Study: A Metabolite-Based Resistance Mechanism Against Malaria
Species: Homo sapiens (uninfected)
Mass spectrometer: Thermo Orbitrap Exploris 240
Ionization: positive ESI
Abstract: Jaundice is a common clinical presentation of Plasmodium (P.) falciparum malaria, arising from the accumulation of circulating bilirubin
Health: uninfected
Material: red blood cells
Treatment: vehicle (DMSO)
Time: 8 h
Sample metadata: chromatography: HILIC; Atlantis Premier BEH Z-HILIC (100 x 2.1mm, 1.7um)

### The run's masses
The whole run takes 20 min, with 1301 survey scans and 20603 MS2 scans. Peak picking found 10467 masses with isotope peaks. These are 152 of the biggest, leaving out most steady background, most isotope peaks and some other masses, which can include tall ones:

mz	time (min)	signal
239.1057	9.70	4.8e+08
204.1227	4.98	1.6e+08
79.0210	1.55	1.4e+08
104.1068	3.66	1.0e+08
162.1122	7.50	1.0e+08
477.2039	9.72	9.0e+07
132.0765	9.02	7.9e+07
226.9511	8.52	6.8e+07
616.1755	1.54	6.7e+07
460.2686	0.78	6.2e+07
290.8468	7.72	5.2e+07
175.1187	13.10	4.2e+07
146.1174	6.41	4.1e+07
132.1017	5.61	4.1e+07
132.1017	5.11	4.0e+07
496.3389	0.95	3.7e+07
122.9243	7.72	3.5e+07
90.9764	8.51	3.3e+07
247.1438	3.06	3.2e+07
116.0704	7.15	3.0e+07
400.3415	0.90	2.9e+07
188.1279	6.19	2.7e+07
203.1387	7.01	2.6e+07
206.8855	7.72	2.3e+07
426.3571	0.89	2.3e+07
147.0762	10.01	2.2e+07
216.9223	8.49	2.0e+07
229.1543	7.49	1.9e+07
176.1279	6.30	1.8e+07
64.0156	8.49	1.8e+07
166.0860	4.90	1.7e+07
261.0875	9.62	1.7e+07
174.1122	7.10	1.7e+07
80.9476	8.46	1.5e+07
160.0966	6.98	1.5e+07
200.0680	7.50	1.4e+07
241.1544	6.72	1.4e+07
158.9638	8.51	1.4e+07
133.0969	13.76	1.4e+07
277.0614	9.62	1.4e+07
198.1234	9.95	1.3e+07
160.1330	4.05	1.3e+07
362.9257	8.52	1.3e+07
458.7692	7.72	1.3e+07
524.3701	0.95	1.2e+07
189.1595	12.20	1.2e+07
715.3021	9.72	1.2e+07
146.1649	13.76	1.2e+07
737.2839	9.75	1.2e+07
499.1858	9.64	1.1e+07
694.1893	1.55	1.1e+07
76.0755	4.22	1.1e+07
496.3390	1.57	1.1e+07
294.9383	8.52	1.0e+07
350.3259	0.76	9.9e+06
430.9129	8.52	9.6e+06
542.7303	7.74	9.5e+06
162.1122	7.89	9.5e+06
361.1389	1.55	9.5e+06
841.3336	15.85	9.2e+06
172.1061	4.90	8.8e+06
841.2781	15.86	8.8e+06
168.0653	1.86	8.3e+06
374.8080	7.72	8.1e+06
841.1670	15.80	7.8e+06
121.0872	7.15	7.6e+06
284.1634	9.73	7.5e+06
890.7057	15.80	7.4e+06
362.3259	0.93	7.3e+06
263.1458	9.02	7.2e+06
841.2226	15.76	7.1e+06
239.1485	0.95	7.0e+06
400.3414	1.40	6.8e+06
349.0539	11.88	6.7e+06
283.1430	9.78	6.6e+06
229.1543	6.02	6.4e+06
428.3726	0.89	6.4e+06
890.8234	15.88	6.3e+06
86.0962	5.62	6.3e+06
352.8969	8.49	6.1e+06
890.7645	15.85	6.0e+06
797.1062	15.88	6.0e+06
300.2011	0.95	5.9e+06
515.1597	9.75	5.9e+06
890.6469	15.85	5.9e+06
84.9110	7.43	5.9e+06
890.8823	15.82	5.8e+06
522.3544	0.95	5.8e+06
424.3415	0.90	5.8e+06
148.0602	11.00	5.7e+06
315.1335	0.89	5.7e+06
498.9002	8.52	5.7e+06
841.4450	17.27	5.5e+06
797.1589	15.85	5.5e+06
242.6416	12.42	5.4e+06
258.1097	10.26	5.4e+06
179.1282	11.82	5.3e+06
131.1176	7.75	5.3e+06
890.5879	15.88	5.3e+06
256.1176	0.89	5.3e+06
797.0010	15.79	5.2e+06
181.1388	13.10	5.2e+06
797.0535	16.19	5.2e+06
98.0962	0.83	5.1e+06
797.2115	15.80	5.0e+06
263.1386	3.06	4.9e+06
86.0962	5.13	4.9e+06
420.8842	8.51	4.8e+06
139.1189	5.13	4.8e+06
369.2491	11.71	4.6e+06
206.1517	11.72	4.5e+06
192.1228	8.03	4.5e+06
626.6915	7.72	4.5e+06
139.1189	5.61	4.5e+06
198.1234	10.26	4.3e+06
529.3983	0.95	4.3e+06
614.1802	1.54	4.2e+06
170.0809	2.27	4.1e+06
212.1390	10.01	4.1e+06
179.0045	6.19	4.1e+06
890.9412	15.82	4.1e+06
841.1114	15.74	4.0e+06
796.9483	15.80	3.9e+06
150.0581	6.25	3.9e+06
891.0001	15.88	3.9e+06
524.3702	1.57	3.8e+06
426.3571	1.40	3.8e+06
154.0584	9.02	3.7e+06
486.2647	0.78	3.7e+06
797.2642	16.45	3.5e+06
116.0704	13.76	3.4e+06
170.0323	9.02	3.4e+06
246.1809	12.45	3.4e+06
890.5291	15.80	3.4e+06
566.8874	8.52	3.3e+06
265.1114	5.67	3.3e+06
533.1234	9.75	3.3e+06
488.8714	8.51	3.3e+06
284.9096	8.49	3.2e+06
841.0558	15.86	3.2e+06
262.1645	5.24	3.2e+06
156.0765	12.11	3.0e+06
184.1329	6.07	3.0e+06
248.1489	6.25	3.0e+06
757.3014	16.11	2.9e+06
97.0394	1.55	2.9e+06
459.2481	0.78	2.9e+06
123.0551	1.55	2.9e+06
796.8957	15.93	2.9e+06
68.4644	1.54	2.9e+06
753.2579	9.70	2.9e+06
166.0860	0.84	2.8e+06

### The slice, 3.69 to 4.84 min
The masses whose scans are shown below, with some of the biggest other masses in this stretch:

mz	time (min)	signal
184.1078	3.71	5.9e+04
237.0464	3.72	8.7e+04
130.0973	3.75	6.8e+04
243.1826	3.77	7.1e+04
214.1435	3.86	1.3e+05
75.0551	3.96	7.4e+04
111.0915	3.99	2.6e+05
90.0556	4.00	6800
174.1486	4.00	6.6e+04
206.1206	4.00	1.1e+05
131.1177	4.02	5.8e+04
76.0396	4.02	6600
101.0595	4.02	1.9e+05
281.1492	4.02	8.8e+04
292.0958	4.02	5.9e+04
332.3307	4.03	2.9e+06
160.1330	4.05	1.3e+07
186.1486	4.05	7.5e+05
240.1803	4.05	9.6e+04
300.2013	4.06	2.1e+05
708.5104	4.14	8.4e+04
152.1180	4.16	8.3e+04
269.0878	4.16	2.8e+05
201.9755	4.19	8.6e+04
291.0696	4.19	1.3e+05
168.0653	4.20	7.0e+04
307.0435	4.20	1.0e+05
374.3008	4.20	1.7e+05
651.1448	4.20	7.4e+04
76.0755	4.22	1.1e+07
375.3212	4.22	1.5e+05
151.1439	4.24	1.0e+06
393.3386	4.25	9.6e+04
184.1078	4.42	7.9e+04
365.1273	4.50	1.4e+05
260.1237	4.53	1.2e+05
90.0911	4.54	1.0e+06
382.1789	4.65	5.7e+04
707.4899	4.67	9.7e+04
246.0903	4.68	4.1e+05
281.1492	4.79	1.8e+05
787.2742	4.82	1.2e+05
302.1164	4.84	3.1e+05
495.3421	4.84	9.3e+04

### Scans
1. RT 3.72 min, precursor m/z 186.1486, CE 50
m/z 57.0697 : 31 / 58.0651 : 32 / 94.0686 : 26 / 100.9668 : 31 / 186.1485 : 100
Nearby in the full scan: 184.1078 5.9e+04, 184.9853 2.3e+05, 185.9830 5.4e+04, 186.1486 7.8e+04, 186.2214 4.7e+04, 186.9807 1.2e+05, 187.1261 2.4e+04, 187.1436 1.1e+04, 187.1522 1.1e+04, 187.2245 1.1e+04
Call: The ion is C10H20NO2+.
Peak assignments: m/z 57.0697 C4H9+ loss of C6H11NO2 | m/z 58.0651 C3H8N+ loss of C7H12O2 | m/z 186.1485 C10H20NO2+ precursor

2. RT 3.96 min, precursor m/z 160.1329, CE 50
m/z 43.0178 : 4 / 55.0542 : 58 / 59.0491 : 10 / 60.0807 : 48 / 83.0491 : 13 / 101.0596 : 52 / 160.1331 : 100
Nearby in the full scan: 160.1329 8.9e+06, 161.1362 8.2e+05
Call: The ion is C8H18NO2+.
Peak assignments: m/z 43.0178 C2H3O+ loss of C6H15NO | m/z 55.0542 C4H7+ loss of C4H11NO2 | m/z 59.0491 C3H7O+ loss of C5H11NO | m/z 60.0807 C3H10N+ loss of C5H8O2 | m/z 83.0491 C5H7O+ | m/z 101.0596 C5H9O2+ loss of C3H9N | m/z 160.1331 C8H18NO2+ precursor

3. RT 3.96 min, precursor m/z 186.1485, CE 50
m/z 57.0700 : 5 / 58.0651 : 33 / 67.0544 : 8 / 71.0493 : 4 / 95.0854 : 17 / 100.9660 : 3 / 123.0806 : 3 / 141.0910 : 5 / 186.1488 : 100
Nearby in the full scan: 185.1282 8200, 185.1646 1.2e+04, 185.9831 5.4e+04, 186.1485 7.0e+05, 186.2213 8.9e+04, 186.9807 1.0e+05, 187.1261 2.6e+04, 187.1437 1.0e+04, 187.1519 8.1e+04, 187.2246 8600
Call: The ion is C10H20NO2+.
Peak assignments: m/z 57.0700 C4H9+ loss of C6H11NO2 | m/z 58.0651 C3H8N+ loss of C7H12O2 | m/z 67.0544 C5H7+ loss of C5H13NO2 | m/z 71.0493 C4H7O+ loss of C6H13NO | m/z 95.0854 C7H11+ loss of C3H9NO2 | m/z 123.0806 C8H11O+ | m/z 141.0910 C8H13O2+ loss of C2H7N | m/z 186.1488 C10H20NO2+ precursor

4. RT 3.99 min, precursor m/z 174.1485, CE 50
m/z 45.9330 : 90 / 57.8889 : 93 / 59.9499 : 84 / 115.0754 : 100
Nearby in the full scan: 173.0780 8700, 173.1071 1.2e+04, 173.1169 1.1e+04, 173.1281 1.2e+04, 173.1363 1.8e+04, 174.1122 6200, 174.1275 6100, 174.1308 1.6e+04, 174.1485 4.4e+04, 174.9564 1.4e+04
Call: The ion is C9H20NO2+. Some main peaks are unassigned, so the spectrum may be mixed.

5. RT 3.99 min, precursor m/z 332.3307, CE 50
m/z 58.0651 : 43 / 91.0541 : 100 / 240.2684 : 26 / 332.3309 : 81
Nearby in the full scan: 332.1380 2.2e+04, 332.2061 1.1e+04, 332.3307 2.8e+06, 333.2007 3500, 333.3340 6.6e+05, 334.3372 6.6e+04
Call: [M]+ of C23H42N: Benzyl-dimethyl-tetradecylammonium, CCCCCCCCCCCCCC[N+](C)(C)Cc1ccccc1, or an isomer much like it. Likely class: Benzene and substituted derivatives.
Peak assignments: m/z 58.0651 C3H8N+ | m/z 91.0541 C7H7+ | m/z 240.2684 C16H34N+ loss of C7H8 | m/z 332.3309 C23H42N+ precursor

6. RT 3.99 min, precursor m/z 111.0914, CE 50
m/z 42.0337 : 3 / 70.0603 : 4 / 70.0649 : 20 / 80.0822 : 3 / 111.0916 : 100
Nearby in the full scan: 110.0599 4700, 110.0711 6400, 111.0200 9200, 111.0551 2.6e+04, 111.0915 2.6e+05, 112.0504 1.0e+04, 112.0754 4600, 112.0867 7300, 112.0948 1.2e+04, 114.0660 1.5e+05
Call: The ion is C6H11N2+.
Peak assignments: m/z 42.0337 C2H4N+ loss of C4H7N | m/z 70.0649 C4H8N+ loss of C2H3N | m/z 111.0916 C6H11N2+ precursor

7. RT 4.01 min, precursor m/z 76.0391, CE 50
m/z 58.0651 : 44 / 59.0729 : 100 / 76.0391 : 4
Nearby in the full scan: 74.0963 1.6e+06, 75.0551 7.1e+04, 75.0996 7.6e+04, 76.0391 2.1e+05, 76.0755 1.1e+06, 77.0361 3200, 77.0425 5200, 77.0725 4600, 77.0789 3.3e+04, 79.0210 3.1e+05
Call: Tentative composition C2H6NO2+. Some main peaks are unassigned, so the spectrum may be mixed. The spectrum may be mixed.

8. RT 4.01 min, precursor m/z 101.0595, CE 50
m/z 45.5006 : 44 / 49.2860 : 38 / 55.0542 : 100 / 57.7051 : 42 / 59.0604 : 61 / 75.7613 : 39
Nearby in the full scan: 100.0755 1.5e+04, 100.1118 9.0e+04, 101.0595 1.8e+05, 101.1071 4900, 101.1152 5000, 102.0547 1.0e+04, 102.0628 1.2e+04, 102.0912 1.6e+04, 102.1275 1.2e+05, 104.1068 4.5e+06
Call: Comes out with scan 2, which has this ion among its fragments, so it may be a piece formed before the scan. Without that clue: Likely formula C5H8O2 ([M+H]+, ion C5H9O2+). Some main peaks are unassigned, so the spectrum may be mixed.

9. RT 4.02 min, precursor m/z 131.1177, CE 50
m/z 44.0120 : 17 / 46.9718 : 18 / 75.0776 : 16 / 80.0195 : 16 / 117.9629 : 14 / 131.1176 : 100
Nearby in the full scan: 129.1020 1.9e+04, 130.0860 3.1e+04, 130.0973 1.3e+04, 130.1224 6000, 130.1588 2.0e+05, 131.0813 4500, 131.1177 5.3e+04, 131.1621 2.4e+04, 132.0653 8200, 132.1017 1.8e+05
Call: Tentative composition C6H15N2O+.

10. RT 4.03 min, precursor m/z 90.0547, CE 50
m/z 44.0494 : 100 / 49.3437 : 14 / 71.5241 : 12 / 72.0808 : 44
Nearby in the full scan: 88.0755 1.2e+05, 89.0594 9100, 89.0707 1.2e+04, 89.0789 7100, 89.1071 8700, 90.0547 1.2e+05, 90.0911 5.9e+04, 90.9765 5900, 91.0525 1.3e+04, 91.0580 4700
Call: [M+H]+ of C3H7NO2; best candidate, uncertain: Alanine, CC(N)C(=O)O.
Candidates for C3H7NO2 [M+H]+, with the chance of each: Alanine, CC(N)C(=O)O (51%) | Sarcosine, CNCC(=O)O (13%) | none of these (36%)
Peak assignments: m/z 44.0494 C2H6N+ loss of CH2O2

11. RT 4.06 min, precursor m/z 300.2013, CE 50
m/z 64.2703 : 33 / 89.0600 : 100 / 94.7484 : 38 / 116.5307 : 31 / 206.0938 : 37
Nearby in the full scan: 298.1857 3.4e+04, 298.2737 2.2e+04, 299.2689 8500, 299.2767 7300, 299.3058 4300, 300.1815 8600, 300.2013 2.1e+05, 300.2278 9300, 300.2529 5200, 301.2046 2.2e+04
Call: Tentative composition C12H30NO7+. This scan alone may not settle the call. Some main peaks are unassigned, so the spectrum may be mixed.

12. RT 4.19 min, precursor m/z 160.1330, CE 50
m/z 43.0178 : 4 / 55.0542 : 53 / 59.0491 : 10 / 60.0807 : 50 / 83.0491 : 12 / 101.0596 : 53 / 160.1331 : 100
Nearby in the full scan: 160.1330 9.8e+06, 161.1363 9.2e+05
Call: The ion is C8H18NO2+.
Peak assignments: m/z 43.0178 C2H3O+ loss of C6H15NO | m/z 55.0542 C4H7+ loss of C4H11NO2 | m/z 59.0491 C3H7O+ loss of C5H11NO | m/z 60.0807 C3H10N+ loss of C5H8O2 | m/z 83.0491 C5H7O+ | m/z 101.0596 C5H9O2+ loss of C3H9N | m/z 160.1331 C8H18NO2+ precursor

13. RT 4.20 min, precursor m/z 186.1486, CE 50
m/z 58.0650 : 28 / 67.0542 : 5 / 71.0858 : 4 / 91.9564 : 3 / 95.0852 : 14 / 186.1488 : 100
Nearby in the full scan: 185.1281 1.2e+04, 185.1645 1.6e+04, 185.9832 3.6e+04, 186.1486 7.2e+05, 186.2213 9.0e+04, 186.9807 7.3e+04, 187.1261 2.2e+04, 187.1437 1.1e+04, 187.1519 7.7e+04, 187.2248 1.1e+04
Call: The ion is C10H20NO2+.
Peak assignments: m/z 58.0650 C3H8N+ loss of C7H12O2 | m/z 67.0542 C5H7+ loss of C5H13NO2 | m/z 71.0858 C5H11+ loss of C5H9NO2 | m/z 95.0852 C7H11+ loss of C3H9NO2 | m/z 186.1488 C10H20NO2+ precursor

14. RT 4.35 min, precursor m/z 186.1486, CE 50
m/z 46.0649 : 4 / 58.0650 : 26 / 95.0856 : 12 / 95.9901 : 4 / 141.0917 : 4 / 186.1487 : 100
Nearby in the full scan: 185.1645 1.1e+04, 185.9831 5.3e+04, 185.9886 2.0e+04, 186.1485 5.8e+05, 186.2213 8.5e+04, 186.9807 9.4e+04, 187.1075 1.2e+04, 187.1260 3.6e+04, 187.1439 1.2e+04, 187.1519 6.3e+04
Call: Likely formula C10H19NO2 ([M+H]+, ion C10H20NO2+).
Peak assignments: m/z 46.0649 C2H8N+ loss of C8H12O2 | m/z 58.0650 C3H8N+ loss of C7H12O2 | m/z 95.0856 C7H11+ loss of C3H9NO2 | m/z 141.0917 C8H13O2+ loss of C2H7N | m/z 186.1487 C10H20NO2+ precursor

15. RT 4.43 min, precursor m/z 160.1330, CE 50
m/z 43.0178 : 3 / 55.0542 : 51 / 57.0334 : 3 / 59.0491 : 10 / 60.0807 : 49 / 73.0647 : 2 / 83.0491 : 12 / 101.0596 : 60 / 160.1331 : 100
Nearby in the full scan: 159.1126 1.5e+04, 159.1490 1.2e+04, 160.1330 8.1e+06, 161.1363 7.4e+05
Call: The ion is C8H18NO2+.
Peak assignments: m/z 43.0178 C2H3O+ loss of C6H15NO | m/z 55.0542 C4H7+ loss of C4H11NO2 | m/z 57.0334 C3H5O+ loss of C5H13NO | m/z 59.0491 C3H7O+ loss of C5H11NO | m/z 60.0807 C3H10N+ loss of C5H8O2 | m/z 73.0647 C4H9O+ loss of C4H9NO | m/z 83.0491 C5H7O+ | m/z 101.0596 C5H9O2+ loss of C3H9N | m/z 160.1331 C8H18NO2+ precursor

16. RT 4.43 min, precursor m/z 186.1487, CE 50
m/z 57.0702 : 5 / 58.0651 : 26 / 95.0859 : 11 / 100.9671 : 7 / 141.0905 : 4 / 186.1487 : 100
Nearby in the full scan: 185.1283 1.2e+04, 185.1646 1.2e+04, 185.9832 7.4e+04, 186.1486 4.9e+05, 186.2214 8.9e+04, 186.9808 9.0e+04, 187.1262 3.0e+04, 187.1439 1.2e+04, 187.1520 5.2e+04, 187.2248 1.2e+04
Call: The ion is C10H20NO2+.
Peak assignments: m/z 57.0702 C4H9+ loss of C6H11NO2 | m/z 58.0651 C3H8N+ loss of C7H12O2 | m/z 95.0859 C7H11+ loss of C3H9NO2 | m/z 141.0905 C8H13O2+ loss of C2H7N | m/z 186.1487 C10H20NO2+ precursor

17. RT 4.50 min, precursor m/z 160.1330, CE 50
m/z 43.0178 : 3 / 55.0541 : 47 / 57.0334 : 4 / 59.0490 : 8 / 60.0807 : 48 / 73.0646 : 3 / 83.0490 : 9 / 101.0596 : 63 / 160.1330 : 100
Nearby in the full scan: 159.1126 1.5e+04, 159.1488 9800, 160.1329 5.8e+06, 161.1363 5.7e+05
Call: The ion is C8H18NO2+.
Peak assignments: m/z 43.0178 C2H3O+ loss of C6H15NO | m/z 55.0541 C4H7+ loss of C4H11NO2 | m/z 57.0334 C3H5O+ loss of C5H13NO | m/z 59.0490 C3H7O+ loss of C5H11NO | m/z 60.0807 C3H10N+ loss of C5H8O2 | m/z 73.0646 C4H9O+ loss of C4H9NO | m/z 83.0490 C5H7O+ | m/z 101.0596 C5H9O2+ loss of C3H9N | m/z 160.1330 C8H18NO2+ precursor

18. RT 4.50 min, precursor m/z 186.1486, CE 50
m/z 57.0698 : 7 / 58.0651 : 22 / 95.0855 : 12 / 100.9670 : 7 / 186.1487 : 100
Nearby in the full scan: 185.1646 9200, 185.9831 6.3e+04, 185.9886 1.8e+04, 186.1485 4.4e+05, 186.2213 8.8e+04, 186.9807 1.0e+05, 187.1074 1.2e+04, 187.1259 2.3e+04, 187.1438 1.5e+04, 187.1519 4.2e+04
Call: The ion is C10H20NO2+.
Peak assignments: m/z 57.0698 C4H9+ loss of C6H11NO2 | m/z 58.0651 C3H8N+ loss of C7H12O2 | m/z 95.0855 C7H11+ loss of C3H9NO2 | m/z 186.1487 C10H20NO2+ precursor

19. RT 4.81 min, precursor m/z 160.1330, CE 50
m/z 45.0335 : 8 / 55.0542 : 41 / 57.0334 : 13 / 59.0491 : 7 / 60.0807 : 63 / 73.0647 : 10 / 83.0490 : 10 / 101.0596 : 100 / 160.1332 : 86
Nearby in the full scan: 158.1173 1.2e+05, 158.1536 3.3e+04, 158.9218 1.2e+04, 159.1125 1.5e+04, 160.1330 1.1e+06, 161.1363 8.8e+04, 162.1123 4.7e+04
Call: The ion is C8H18NO2+.
Peak assignments: m/z 45.0335 C2H5O+ loss of C6H13NO | m/z 55.0542 C4H7+ loss of C4H11NO2 | m/z 57.0334 C3H5O+ loss of C5H13NO | m/z 59.0491 C3H7O+ loss of C5H11NO | m/z 60.0807 C3H10N+ loss of C5H8O2 | m/z 73.0647 C4H9O+ loss of C4H9NO | m/z 83.0490 C5H7O+ | m/z 101.0596 C5H9O2+ loss of C3H9N | m/z 160.1332 C8H18NO2+ precursor

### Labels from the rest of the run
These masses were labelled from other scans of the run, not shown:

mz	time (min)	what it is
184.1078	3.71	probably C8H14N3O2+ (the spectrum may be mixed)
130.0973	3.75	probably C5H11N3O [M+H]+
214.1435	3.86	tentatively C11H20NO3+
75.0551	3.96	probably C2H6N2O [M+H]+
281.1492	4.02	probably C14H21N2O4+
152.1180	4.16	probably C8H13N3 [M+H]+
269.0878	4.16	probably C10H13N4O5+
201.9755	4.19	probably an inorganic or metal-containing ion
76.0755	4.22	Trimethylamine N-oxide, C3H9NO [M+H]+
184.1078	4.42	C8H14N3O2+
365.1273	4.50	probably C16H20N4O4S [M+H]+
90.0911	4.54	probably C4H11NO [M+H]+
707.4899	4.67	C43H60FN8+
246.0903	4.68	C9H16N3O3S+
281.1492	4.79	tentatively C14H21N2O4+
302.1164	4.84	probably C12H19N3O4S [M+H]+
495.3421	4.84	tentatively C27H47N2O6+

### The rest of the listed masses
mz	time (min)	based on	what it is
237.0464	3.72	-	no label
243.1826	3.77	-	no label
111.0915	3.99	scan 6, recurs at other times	C6H11N2+ (perhaps background, or a peak's tail)
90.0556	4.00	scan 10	tentatively Alanine, C3H7NO2 [M+H]+
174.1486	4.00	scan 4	probably C9H20NO2+ (the spectrum may be mixed)
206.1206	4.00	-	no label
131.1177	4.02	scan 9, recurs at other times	tentatively C6H15N2O+ (perhaps background, or a peak's tail)
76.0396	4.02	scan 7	tentatively C2H6NO2+ (the spectrum may be mixed)
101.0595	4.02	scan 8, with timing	C5H9O2+, probably an in-source fragment of the molecule that gives 160.1330 (C8H18NO2+)
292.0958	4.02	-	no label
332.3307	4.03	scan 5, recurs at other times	Benzyl-dimethyl-tetradecylammonium or an isomer, C23H42N [M]+, usually a lab contaminant (perhaps background, or a peak's tail)
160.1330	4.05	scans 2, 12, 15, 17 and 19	C8H18NO2+
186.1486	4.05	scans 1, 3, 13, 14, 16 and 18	probably C10H19NO2 [M+H]+
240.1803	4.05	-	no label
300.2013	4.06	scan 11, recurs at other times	tentatively C12H30NO7+ (the spectrum may be mixed) (perhaps background, or a peak's tail)
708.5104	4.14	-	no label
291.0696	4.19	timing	probably [M+Na]+ of the molecule that gives 269.0878 (C10H12N4O5)
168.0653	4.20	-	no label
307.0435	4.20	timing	probably [M+K]+ of the molecule that gives 269.0878 (C10H12N4O5)
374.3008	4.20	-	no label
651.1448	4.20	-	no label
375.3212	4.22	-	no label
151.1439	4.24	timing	probably [2M+H]+ of the molecule that gives 76.0755 (Trimethylamine N-oxide)
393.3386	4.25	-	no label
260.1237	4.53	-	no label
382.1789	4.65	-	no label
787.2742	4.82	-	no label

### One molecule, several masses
- At 4.16 min, 3 masses probably come from one molecule, C10H12N4O5: 269.0878 [M+H]+, 291.0696 [M+Na]+ and 307.0435 [M+K]+.
- At 4.22 min, 2 masses probably come from one molecule, Trimethylamine N-oxide (C3H9NO): 76.0755 [M+H]+ and 151.1439 [2M+H]+.